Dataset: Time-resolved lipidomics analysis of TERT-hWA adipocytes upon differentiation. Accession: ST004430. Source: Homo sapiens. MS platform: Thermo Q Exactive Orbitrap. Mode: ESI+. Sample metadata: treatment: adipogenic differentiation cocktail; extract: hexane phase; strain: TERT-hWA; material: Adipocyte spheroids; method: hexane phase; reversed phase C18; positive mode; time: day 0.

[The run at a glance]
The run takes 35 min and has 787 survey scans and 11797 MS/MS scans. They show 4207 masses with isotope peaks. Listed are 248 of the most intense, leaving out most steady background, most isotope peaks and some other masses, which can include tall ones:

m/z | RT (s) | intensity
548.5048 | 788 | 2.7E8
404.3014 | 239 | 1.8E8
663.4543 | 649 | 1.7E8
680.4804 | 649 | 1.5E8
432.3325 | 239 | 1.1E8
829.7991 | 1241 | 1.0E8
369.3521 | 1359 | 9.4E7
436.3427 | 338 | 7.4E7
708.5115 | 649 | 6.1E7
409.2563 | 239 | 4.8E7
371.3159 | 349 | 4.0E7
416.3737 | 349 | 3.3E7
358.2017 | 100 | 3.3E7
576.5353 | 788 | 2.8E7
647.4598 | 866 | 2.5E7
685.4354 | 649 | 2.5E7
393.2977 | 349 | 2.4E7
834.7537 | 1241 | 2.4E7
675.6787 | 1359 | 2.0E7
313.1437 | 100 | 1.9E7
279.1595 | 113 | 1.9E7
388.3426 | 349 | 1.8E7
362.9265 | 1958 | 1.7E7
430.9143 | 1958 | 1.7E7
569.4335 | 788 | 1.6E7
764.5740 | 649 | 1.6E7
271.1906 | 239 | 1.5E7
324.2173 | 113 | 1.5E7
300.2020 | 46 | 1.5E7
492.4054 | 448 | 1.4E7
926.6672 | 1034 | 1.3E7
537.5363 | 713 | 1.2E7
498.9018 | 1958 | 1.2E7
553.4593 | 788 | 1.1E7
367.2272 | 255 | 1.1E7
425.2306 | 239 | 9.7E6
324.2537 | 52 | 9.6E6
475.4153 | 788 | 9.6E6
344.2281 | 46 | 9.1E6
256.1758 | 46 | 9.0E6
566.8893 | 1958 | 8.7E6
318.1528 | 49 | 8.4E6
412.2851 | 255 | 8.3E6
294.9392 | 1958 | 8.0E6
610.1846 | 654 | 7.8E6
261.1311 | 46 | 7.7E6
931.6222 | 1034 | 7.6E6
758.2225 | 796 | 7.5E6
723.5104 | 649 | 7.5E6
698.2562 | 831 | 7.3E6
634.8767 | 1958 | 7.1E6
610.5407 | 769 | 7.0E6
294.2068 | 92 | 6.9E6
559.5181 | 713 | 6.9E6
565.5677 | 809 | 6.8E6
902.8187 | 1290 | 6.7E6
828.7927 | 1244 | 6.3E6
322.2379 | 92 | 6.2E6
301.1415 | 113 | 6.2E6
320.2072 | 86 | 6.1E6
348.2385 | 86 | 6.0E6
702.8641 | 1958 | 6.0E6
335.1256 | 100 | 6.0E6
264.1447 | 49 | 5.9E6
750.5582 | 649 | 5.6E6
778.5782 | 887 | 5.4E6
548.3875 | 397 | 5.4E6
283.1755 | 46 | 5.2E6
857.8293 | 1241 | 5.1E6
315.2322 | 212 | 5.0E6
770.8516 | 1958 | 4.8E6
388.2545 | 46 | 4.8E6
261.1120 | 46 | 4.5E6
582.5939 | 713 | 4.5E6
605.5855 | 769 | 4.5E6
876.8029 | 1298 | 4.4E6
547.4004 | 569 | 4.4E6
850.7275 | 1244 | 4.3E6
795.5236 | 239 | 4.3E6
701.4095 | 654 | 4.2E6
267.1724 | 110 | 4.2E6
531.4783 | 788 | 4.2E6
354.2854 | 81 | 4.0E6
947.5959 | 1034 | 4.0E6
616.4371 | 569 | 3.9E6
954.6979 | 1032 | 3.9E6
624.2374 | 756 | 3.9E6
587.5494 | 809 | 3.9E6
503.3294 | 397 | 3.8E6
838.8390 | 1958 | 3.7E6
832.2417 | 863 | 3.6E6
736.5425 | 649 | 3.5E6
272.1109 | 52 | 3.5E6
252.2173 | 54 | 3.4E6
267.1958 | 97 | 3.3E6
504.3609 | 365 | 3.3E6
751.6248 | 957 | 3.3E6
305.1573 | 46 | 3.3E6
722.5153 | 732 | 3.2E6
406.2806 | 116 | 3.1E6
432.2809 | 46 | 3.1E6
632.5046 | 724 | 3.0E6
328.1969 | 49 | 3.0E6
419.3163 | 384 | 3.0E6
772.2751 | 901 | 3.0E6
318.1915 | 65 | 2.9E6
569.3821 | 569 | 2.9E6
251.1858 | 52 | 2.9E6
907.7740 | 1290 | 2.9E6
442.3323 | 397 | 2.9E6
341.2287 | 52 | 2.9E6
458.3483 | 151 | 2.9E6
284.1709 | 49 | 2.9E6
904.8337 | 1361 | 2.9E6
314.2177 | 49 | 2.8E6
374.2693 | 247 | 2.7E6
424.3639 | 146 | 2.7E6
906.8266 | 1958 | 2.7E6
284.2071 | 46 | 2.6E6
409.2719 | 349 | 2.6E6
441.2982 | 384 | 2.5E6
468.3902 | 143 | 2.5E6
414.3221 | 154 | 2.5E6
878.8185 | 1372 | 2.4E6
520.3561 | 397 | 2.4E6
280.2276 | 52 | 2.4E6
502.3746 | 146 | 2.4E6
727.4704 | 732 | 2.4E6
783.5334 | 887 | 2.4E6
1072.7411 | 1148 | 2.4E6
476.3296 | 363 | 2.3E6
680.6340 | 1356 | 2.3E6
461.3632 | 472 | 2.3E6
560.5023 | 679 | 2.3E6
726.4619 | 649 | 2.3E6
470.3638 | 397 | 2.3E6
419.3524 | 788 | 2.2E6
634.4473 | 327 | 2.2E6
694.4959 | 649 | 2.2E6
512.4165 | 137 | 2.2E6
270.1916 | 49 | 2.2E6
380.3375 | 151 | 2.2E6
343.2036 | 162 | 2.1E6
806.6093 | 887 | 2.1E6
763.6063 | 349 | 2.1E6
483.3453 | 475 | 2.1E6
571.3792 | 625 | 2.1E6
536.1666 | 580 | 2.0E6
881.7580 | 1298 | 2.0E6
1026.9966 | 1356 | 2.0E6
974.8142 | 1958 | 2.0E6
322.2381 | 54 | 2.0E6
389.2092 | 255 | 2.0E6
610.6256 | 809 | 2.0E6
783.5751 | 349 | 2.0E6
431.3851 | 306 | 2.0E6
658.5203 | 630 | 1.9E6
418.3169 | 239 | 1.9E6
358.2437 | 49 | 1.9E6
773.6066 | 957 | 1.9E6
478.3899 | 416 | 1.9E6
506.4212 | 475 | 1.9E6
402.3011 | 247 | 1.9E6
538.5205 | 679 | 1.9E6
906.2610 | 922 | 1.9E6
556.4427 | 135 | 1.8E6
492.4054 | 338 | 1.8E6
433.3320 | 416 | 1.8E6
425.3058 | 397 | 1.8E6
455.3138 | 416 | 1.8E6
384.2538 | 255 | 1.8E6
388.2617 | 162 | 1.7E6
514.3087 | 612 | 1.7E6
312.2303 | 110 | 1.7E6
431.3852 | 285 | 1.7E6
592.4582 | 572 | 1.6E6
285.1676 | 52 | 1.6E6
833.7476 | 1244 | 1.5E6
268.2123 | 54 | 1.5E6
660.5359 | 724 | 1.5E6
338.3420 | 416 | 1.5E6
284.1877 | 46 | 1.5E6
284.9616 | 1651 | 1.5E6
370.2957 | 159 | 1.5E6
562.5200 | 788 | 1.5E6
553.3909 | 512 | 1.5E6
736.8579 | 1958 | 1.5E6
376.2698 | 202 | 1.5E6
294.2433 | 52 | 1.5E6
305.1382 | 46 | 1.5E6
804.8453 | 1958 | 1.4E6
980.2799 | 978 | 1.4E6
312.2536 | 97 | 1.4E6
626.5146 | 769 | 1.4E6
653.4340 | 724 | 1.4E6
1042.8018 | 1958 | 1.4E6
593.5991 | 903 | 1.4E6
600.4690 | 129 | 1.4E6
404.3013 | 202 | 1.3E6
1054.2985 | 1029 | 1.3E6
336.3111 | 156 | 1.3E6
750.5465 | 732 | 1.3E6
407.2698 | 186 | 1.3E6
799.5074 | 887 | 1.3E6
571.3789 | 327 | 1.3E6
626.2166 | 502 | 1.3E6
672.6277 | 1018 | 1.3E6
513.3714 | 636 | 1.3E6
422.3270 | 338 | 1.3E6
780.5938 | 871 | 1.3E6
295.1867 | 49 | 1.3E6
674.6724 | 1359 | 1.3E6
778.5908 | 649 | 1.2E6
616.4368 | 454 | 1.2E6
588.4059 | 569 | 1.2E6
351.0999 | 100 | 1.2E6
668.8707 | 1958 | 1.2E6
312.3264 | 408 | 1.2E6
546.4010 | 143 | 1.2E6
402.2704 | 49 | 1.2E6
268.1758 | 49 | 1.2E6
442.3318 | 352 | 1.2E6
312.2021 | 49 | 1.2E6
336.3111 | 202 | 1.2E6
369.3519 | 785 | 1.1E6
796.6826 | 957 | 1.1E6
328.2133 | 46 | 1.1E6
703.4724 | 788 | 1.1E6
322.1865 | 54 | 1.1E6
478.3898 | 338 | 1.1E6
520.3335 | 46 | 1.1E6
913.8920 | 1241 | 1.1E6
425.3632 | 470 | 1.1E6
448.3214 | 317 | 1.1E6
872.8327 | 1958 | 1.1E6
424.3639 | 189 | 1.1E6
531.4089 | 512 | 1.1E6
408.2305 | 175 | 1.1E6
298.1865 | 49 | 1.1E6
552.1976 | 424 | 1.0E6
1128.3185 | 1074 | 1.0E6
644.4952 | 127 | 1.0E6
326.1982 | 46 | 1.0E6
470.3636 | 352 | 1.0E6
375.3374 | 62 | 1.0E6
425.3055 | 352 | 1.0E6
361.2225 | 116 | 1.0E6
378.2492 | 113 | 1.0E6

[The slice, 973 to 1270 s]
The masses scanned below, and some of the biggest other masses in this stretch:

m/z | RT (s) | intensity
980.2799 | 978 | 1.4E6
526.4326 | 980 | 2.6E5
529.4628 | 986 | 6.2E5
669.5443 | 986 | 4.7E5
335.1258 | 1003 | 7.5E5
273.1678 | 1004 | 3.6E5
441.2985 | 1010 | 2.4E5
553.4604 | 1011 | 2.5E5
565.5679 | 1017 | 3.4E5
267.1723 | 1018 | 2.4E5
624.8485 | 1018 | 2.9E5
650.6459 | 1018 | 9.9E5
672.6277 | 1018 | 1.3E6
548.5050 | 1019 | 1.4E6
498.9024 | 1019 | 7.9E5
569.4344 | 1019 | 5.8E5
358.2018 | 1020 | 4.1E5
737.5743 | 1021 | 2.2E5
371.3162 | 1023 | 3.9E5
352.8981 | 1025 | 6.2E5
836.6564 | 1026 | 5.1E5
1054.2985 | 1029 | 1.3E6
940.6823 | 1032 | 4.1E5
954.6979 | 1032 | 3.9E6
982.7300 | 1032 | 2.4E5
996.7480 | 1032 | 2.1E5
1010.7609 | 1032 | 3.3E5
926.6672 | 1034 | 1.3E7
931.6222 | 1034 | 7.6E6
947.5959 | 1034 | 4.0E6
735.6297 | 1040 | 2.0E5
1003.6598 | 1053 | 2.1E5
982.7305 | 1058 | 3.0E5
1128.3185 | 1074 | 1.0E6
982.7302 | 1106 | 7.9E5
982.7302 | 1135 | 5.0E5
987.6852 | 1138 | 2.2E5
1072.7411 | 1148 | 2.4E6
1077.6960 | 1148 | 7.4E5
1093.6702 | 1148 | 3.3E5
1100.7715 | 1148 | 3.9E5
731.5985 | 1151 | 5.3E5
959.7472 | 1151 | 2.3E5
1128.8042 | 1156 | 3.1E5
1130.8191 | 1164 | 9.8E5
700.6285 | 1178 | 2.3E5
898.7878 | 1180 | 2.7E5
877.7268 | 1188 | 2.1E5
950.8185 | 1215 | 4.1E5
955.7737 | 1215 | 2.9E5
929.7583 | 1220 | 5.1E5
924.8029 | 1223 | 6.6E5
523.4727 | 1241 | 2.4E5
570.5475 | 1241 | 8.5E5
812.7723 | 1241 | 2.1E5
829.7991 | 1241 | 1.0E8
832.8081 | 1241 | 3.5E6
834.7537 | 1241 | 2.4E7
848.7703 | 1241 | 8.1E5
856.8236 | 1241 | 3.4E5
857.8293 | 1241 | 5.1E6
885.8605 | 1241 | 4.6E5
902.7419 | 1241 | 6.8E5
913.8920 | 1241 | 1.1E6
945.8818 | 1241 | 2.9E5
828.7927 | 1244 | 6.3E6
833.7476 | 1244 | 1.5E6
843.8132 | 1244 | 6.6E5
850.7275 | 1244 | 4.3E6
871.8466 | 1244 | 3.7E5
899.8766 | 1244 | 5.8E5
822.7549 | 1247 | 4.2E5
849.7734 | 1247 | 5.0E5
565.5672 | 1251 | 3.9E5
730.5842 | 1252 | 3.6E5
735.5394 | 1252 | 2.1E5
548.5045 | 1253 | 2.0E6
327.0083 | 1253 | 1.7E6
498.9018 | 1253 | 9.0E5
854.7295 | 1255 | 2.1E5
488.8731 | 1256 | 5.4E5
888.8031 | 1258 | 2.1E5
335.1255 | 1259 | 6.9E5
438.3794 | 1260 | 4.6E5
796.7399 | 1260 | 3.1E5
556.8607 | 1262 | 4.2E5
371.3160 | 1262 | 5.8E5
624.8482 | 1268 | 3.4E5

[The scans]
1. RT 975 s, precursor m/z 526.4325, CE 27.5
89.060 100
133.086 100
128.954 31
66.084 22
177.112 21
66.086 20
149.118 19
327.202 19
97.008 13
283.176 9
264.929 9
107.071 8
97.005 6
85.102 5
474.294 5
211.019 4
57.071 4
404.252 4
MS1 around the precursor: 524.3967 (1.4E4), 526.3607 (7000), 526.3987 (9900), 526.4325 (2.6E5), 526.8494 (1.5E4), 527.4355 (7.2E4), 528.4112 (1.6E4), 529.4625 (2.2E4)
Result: Likely formula C27H56O8 ([M+NH4]+, ion C27H60NO8+).
Peak assignments: 327.202 C14H31O8+ (C13H29N lost) | 283.176 C12H27O7+ | 149.118 C7H17O3+ | 107.071 C4H11O3+ | 85.102 C6H13+ | 57.071 C4H9+
Structure candidates for C27H56O8 [M+NH4]+, most likely first: CCCCCCCCCCCCCOCCOCCOCCOCCOCCOCCOCCO: 27% | CC(C)CCCCCCCCCCOCCOCCOCCOCCOCCOCCOCCO: 7% | CCCCCCCCCCCC(C)OCCOCCOCCOCCOCCOCCOCCO (in silico): 4% | something else: 62%

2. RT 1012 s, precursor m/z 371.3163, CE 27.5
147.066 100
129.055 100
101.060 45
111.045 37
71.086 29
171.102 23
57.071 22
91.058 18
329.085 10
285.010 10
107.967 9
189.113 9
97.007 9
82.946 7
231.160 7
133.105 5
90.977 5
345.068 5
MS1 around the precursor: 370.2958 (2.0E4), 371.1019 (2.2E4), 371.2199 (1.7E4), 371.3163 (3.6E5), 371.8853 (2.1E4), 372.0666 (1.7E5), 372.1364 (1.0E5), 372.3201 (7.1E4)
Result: Likely Di(2-ethylhexyl) adipate, CCCCC(CC)COC(=O)CCCCC(=O)OCC(CC)CCCC (C22H42O4, [M+H]+).
Peak assignments: 231.160 C12H23O4+ (C10H20 lost) | 189.113 C9H17O4+ (C13H26 lost) | 171.102 C9H15O3+ | 147.066 C6H11O4+ | 129.055 C6H9O3+ | 111.045 C6H7O2+ | 101.060 C5H9O2+ | 71.086 C5H11+ | 57.071 C4H9+
Structure candidates for C22H42O4 [M+H]+, most likely first: Di(2-ethylhexyl) adipate, CCCCC(CC)COC(=O)CCCCC(=O)OCC(CC)CCCC: 86% | something else: 14%

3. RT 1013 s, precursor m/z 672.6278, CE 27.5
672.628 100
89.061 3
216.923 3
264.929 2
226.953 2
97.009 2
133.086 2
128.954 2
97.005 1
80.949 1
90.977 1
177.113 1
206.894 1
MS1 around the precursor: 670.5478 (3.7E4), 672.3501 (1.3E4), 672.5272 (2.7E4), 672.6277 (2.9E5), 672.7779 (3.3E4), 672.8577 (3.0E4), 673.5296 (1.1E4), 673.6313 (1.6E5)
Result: Composition C42H83NNaO3+; not identified further. This ion alone may not settle the call.

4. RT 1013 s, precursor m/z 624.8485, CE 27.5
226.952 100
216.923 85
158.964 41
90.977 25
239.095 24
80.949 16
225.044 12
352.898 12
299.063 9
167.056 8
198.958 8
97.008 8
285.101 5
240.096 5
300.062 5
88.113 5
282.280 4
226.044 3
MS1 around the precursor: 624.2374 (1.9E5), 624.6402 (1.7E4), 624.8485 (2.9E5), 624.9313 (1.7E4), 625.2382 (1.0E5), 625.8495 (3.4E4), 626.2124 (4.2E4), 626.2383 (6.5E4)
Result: Likely inorganic or metal-containing ion.

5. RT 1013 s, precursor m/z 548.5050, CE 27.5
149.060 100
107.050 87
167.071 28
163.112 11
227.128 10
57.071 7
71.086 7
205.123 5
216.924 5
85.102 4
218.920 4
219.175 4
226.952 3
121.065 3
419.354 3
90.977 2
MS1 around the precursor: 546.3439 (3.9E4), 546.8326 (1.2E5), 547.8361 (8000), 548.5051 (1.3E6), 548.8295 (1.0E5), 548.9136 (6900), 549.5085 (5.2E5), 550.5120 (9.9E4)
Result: Likely Irganox 1076, CCCCCCCCCCCCCCCCCCOC(=O)CCc1cc(C(C)(C)C)c(O)c(C(C)(C)C)c1 or a close isomer (C35H62O3, [M+NH4]+).
Peak assignments: 205.123 C13H17O2+ | 167.071 C9H11O3+ | 163.112 C11H15O+ | 149.060 C9H9O2+ | 107.050 C7H7O+ | 85.102 C6H13+ | 71.086 C5H11+ | 57.071 C4H9+

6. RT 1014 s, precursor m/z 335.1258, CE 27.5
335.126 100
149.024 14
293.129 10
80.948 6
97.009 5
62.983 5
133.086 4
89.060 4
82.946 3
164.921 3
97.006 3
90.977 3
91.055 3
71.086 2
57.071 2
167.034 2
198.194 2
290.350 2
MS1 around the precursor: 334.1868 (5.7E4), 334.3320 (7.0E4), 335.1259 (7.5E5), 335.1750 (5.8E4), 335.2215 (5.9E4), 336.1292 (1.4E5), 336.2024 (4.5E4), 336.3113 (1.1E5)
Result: Composition C19H20NaO4+; not identified further. This ion alone may not settle the call.

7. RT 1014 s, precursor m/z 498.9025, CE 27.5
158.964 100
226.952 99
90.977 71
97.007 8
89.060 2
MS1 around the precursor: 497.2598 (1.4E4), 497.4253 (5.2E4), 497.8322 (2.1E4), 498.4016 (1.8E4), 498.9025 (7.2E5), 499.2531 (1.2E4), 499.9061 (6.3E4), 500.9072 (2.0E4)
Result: Likely salt cluster ion.

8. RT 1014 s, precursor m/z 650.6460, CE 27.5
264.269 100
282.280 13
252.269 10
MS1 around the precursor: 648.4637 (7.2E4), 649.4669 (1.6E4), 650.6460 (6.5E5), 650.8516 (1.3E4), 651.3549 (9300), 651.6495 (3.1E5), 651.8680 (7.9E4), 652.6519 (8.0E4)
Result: Fragments are those of a ceramide. Mass fits Cer 18:1;O2/24:0, C42H83NO3, as [M+H]+. Double-bond positions are not determined.
Peak assignments: 282.280 C18H36NO+ | 264.269 C18H34N+ | 252.269 C17H34N+

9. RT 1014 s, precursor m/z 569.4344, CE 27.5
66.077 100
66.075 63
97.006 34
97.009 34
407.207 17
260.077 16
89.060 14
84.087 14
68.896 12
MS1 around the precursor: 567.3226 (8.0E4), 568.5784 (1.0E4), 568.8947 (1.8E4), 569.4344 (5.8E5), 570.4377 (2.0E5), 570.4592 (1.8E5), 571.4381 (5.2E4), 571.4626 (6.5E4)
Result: Composition C35H62KO3+; not identified further. This ion alone may not settle the call. Much of the strong signal is not assigned to this ion.

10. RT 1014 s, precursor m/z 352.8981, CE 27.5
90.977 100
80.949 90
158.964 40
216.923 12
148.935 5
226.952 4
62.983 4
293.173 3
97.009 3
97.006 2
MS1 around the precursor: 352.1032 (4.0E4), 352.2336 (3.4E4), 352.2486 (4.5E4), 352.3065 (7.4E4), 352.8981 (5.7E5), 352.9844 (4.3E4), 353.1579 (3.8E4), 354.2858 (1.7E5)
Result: Likely inorganic or metal-containing ion.

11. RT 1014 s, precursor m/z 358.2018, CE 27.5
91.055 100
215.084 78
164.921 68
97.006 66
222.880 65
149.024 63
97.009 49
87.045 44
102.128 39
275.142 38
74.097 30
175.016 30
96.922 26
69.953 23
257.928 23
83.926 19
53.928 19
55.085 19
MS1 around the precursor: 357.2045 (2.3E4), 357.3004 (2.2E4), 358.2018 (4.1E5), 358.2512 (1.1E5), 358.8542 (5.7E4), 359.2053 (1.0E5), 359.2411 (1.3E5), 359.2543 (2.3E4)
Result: Tentative composition C21H28NO4+. A better scan would help confirm this. Much of the strong signal is not assigned to this ion.

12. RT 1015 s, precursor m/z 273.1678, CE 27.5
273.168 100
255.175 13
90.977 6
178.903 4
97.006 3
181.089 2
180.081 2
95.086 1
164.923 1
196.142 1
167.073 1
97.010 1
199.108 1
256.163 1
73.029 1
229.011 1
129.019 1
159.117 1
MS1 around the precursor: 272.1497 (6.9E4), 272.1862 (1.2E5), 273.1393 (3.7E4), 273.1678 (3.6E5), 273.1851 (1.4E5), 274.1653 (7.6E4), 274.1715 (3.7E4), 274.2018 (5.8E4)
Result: Composition C12H26NaO5+; not identified further. This ion alone may not settle the call.

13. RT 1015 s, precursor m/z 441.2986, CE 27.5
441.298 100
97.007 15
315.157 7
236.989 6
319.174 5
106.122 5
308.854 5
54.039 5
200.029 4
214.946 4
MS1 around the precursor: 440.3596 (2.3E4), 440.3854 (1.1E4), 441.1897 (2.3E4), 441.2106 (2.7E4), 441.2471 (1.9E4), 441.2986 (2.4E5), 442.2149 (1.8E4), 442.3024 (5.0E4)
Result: Composition C26H42NaO4+; not identified further. This ion alone may not settle the call.

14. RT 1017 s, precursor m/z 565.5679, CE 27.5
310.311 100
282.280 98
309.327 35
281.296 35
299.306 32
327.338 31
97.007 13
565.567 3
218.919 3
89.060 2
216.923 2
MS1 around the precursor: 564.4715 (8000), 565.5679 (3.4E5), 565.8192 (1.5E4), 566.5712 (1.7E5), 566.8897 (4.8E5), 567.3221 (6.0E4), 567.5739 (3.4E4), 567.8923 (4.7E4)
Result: Likely N-[2-(hexadecanoylamino)ethyl]octadecanamide, CCCCCCCCCCCCCCCCCC(=O)NCCNC(=O)CCCCCCCCCCCCCCC or a close isomer (C36H72N2O2, [M+H]+). Likely class: Fatty Acyls.
Peak assignments: 565.567 C36H73N2O2+ precursor | 327.338 C20H43N2O+ | 310.311 C20H40NO+ | 309.327 C20H41N2+ | 299.306 C18H39N2O+ | 282.280 C18H36NO+ | 281.296 C18H37N2+

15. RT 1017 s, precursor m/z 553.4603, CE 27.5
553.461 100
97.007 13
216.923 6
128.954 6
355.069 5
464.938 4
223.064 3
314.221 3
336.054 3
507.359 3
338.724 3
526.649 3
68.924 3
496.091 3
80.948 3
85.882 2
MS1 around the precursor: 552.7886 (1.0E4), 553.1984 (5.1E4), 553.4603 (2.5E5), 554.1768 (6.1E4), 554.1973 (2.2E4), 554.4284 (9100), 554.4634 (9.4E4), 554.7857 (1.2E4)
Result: Composition C35H62NaO3+; not identified further. This ion alone may not settle the call.

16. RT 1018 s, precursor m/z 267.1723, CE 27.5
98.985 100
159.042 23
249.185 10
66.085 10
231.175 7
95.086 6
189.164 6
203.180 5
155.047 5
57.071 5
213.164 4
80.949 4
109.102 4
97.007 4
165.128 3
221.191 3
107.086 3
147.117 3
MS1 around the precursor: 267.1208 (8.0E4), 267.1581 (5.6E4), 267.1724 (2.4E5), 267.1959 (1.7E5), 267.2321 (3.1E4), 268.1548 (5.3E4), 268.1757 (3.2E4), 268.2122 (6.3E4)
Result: Likely formula C12H27O4P ([M+H]+, ion C12H28O4P+). A better scan would help confirm this. The spectrum may be mixed.
Peak assignments: 155.047 C4H12O4P+ (C8H16 lost) | 98.985 H4O4P+ (C12H24 lost) | 95.086 C7H11+ | 57.071 C4H9+
Structure candidates for C12H27O4P [M+H]+, most likely first: Tributyl phosphate, CCCCOP(=O)(OCCCC)OCCCC: 23% | Triisobutyl phosphate, CC(C)COP(=O)(OCC(C)C)OCC(C)C: 6% | something else: 71%

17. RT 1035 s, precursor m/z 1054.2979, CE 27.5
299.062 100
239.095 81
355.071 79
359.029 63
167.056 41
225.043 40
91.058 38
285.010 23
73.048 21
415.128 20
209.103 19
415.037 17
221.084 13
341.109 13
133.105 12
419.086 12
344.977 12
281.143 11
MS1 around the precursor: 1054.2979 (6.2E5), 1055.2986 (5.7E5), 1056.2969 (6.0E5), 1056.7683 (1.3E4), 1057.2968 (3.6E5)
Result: Likely siloxane background ion.

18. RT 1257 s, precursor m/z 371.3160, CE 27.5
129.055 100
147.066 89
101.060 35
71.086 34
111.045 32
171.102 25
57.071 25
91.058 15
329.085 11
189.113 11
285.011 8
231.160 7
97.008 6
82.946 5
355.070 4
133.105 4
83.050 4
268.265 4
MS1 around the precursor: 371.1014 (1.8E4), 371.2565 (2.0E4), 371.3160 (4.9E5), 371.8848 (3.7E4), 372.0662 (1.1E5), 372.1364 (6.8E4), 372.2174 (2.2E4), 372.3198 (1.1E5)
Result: [M+H]+ of C22H42O4; best candidate, uncertain: Di(2-ethylhexyl) adipate, CCCCC(CC)COC(=O)CCCCC(=O)OCC(CC)CCCC.
Peak assignments: 231.160 C12H23O4+ (C10H20 lost) | 189.113 C9H17O4+ (C13H26 lost) | 171.102 C9H15O3+ | 147.066 C6H11O4+ | 129.055 C6H9O3+ | 111.045 C6H7O2+ | 101.060 C5H9O2+ | 71.086 C5H11+ | 57.071 C4H9+
Structure candidates for C22H42O4 [M+H]+, most likely first: Di(2-ethylhexyl) adipate, CCCCC(CC)COC(=O)CCCCC(=O)OCC(CC)CCCC: 67% | Dioctyl adipate, CCCCCCCCOC(=O)CCCCC(=O)OCCCCCCCC: 8% | something else: 25%

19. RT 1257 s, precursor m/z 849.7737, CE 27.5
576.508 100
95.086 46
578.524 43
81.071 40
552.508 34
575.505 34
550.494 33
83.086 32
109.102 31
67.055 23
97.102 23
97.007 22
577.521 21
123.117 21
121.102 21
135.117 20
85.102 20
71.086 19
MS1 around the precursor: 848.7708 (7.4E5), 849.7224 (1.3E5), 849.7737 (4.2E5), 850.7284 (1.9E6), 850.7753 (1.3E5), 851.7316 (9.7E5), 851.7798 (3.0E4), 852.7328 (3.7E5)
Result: Composition C53H102NO6+; not identified further. Likely class: Glycerolipids. What was isolated is the M+1 isotope of that ion.

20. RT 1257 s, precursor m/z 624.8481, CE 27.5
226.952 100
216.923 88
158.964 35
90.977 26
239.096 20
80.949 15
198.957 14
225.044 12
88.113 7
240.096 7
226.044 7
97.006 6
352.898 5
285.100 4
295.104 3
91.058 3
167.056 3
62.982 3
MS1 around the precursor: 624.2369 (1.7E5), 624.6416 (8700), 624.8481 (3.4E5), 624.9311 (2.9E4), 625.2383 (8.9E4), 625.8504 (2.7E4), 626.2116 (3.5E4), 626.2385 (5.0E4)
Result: Likely inorganic or metal-containing ion.

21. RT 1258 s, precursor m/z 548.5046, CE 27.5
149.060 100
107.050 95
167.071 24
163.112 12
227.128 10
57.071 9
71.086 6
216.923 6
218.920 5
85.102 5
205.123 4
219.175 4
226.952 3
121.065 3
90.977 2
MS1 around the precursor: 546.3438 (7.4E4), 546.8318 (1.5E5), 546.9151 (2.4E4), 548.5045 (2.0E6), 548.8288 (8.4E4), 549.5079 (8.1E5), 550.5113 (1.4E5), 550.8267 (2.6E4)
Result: Likely Irganox 1076, CCCCCCCCCCCCCCCCCCOC(=O)CCc1cc(C(C)(C)C)c(O)c(C(C)(C)C)c1 or a close isomer (C35H62O3, [M+NH4]+).
Peak assignments: 205.123 C13H17O2+ | 167.071 C9H11O3+ | 163.112 C11H15O+ | 149.060 C9H9O2+ | 107.050 C7H7O+ | 85.102 C6H13+ | 71.086 C5H11+ | 57.071 C4H9+

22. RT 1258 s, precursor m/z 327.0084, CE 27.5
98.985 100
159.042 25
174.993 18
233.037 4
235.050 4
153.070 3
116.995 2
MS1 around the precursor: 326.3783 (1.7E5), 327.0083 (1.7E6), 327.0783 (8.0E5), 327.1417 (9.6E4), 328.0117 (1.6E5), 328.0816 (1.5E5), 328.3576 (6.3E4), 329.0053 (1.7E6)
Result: Tentative composition C9H19Cl3O4P+.

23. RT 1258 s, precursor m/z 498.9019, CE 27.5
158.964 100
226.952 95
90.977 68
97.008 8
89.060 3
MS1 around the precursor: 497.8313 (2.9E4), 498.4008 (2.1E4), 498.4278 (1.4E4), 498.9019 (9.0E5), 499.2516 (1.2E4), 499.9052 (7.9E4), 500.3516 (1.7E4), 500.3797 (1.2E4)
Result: Likely salt cluster ion.

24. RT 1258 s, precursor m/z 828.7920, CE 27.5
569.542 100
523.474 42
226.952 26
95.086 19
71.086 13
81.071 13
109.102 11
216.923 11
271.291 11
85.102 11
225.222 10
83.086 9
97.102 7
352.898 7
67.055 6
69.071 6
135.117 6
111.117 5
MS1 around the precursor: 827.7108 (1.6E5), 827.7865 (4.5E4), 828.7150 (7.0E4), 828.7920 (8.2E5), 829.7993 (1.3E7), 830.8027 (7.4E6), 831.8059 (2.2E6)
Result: Fragments with one fitting formula: 135.117 C10H15+, 111.117 C8H15+, 109.102 C8H13+, 97.102 C7H13+, 95.086 C7H11+. No formula scored well. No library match.

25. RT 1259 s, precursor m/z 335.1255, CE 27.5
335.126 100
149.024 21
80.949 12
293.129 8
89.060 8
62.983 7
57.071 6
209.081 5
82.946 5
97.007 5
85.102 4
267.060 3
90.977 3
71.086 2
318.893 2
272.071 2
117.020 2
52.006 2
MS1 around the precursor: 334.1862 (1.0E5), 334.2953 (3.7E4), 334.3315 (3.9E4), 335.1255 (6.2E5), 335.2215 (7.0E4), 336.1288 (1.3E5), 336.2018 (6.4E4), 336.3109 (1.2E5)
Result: Composition C19H20NaO4+; not identified further. This ion alone may not settle the call.

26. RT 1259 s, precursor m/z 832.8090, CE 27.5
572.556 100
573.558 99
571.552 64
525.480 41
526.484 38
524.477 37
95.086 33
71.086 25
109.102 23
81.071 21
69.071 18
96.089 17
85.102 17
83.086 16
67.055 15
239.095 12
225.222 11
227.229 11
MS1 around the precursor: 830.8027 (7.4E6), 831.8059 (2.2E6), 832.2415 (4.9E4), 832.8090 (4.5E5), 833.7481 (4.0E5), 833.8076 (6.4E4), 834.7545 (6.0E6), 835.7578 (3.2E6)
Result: Fragments with one fitting formula: 109.102 C8H13+, 95.086 C7H11+, 85.102 C6H13+, 83.086 C6H11+, 81.071 C6H9+. No formula scored well. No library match.

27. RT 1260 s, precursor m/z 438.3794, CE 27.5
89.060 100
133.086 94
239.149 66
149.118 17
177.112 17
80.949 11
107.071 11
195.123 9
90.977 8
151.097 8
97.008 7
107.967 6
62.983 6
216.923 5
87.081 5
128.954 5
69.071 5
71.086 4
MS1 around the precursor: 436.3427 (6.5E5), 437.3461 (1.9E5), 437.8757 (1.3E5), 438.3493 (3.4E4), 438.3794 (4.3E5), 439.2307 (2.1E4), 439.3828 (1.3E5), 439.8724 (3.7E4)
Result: Likely formula C23H48O6 ([M+NH4]+, ion C23H52NO6+).
Peak assignments: 239.149 C10H23O6+ (C13H29N lost) | 195.123 C8H19O5+ | 151.097 C6H15O4+ | 149.118 C7H17O3+ | 107.071 C4H11O3+ | 87.081 C5H11O+ | 71.086 C5H11+ | 69.071 C5H9+
Structure candidates for C23H48O6 [M+NH4]+, most likely first: 2-[2-[2-[2-(2-tridecoxyethoxy)ethoxy]ethoxy]ethoxy]ethanol, CCCCCCCCCCCCCOCCOCCOCCOCCOCCO: 13% | CCCCCCCCCCCC(C)OCCOCCOCCOCCOCCO (in silico): 8% | CCCCCCCC(CCCCC)OCCOCCOCCOCCOCCO: 3% | something else: 76%

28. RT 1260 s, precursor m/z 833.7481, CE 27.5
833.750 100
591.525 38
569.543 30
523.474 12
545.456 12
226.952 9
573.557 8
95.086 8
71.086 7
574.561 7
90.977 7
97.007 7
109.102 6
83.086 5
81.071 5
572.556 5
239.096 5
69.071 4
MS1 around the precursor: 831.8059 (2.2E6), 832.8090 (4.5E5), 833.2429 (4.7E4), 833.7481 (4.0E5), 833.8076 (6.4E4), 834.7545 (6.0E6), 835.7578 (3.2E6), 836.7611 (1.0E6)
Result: Fragments with one fitting formula: 109.102 C8H13+. No formula scored well. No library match.

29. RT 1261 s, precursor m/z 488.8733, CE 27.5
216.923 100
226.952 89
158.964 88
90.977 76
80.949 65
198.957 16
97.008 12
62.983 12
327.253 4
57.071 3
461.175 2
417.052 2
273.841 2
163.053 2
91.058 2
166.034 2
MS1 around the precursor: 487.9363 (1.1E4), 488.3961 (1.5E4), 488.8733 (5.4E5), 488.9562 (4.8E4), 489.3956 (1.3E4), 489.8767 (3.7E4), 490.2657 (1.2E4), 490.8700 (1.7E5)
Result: Likely inorganic or metal-containing ion.

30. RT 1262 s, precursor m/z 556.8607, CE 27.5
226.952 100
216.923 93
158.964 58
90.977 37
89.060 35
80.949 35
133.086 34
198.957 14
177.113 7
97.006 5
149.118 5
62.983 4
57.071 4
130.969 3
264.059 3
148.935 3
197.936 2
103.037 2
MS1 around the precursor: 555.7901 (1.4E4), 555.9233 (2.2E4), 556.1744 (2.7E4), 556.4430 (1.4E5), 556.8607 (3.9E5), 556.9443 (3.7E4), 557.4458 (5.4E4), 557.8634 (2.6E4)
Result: Likely inorganic or metal-containing ion.

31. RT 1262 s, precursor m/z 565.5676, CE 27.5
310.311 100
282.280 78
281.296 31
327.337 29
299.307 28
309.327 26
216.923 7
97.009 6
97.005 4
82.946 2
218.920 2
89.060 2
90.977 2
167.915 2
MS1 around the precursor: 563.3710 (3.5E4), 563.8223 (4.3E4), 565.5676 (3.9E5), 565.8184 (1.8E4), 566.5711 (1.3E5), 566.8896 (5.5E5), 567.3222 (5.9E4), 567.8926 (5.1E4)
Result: Likely N-[2-(hexadecanoylamino)ethyl]octadecanamide, CCCCCCCCCCCCCCCCCC(=O)NCCNC(=O)CCCCCCCCCCCCCCC or a close isomer (C36H72N2O2, [M+H]+).
Peak assignments: 327.337 C20H43N2O+ | 310.311 C20H40NO+ | 309.327 C20H41N2+ | 299.307 C18H39N2O+ | 282.280 C18H36NO+ | 281.296 C18H37N2+

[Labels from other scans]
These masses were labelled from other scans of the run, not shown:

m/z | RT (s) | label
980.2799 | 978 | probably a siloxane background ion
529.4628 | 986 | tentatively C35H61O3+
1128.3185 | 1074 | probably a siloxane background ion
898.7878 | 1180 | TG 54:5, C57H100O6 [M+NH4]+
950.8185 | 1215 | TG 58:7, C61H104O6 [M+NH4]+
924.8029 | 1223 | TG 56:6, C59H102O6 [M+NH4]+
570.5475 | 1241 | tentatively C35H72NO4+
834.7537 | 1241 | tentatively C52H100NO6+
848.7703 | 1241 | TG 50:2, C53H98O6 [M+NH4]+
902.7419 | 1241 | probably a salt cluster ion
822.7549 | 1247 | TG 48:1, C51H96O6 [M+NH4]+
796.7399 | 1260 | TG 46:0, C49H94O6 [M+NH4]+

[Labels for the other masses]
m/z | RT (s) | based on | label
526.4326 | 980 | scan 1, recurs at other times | probably C27H56O8 [M+NH4]+ (perhaps background, or a peak's tail)
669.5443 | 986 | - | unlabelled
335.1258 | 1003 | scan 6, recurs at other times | probably C19H20NaO4+ (perhaps background, or a peak's tail)
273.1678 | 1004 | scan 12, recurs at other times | probably C12H26NaO5+ (perhaps background, or a peak's tail)
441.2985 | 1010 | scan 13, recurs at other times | probably C26H42NaO4+ (perhaps background, or a peak's tail)
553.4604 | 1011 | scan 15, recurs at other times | probably C35H62NaO3+ (perhaps background, or a peak's tail)
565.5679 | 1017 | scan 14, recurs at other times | likely N-[2-(hexadecanoylamino)ethyl]octadecanamide or an isomer, C36H72N2O2 [M+H]+, usually a lab contaminant (perhaps background, or a peak's tail)
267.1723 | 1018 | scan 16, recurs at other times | probably C12H27O4P [M+H]+ (the spectrum may be mixed) (perhaps background, or a peak's tail)
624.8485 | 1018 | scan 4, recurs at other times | probably an inorganic or metal-containing ion (perhaps background, or a peak's tail)
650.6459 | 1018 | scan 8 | Cer 18:1;O2/24:0, C42H83NO3 [M+H]+
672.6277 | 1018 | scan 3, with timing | probably [M+Na]+ of the molecule that gives 650.6459 (Cer 18:1;O2/24:0)
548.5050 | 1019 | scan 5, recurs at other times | likely Irganox 1076 or an isomer, C35H62O3 [M+NH4]+, usually a lab contaminant (perhaps background, or a peak's tail)
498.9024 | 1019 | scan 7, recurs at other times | probably a salt cluster ion (perhaps background, or a peak's tail)
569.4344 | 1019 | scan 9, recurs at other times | probably C35H62KO3+ (the spectrum may be mixed) (perhaps background, or a peak's tail)
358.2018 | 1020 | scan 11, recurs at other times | tentatively C21H28NO4+ (the spectrum may be mixed) (perhaps background, or a peak's tail)
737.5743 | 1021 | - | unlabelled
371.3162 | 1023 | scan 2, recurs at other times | likely Di(2-ethylhexyl) adipate, C22H42O4 [M+H]+, usually a lab contaminant (perhaps background, or a peak's tail)
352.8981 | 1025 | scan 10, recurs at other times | probably an inorganic or metal-containing ion (perhaps background, or a peak's tail)
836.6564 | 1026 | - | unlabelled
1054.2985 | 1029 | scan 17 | probably a siloxane background ion
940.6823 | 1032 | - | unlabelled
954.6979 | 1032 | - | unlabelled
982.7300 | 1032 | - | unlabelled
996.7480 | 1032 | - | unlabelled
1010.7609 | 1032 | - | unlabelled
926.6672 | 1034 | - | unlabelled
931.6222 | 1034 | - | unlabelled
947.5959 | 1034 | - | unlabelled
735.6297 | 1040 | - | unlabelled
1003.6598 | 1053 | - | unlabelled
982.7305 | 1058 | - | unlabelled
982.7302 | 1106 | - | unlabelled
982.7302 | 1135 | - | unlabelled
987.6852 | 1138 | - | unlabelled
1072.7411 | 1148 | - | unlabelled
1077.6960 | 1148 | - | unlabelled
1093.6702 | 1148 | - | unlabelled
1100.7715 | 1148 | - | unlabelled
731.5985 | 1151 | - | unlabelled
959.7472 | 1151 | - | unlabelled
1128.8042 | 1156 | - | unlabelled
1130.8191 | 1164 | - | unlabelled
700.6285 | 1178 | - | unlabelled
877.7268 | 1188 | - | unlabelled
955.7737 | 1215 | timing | probably [M+Na]+ of the molecule that gives 950.8185 (TG 58:7)
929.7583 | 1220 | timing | probably [M+Na]+ of the molecule that gives 924.8029 (TG 56:6)
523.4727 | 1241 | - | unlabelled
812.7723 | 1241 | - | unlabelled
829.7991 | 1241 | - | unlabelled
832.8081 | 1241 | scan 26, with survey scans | probably an isotope peak of 829.7991
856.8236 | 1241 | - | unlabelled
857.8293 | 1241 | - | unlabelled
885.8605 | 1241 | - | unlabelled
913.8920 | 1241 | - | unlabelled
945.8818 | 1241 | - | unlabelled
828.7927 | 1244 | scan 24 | unlabelled
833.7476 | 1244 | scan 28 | unlabelled
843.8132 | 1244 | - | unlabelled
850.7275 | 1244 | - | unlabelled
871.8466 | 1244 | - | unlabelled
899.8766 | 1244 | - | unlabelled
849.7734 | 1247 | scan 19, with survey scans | probably an isotope peak of 848.7703
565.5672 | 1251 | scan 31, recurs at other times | likely N-[2-(hexadecanoylamino)ethyl]octadecanamide or an isomer, C36H72N2O2 [M+H]+, usually a lab contaminant (perhaps background, or a peak's tail)
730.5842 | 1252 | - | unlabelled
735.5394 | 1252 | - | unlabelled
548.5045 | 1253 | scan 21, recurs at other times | likely Irganox 1076 or an isomer, C35H62O3 [M+NH4]+, usually a lab contaminant (perhaps background, or a peak's tail)
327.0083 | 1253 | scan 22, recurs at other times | tentatively C9H19Cl3O4P+ (perhaps background, or a peak's tail)
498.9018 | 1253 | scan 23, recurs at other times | probably a salt cluster ion (perhaps background, or a peak's tail)
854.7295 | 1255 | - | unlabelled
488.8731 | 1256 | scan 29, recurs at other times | probably an inorganic or metal-containing ion (perhaps background, or a peak's tail)
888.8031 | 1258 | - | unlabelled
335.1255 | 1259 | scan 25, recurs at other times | probably C19H20NaO4+ (perhaps background, or a peak's tail)
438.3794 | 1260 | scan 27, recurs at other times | probably C23H48O6 [M+NH4]+ (perhaps background, or a peak's tail)
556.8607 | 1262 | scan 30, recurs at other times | probably an inorganic or metal-containing ion (perhaps background, or a peak's tail)
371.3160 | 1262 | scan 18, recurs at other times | tentatively Di(2-ethylhexyl) adipate, C22H42O4 [M+H]+, usually a lab contaminant (perhaps background, or a peak's tail)
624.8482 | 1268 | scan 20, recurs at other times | probably an inorganic or metal-containing ion (perhaps background, or a peak's tail)

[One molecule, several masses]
- At 1018 s, 2 masses probably come from one molecule, Cer 18:1;O2/24:0 (C42H83NO3): 650.6459 [M+H]+ and 672.6277 [M+Na]+.
- At 1215 s, 2 masses probably come from one molecule, TG 58:7 (C61H104O6): 950.8185 [M+NH4]+ and 955.7737 [M+Na]+.
- At 1223 s, 2 masses probably come from one molecule, TG 56:6 (C59H102O6): 924.8029 [M+NH4]+ and 929.7583 [M+Na]+.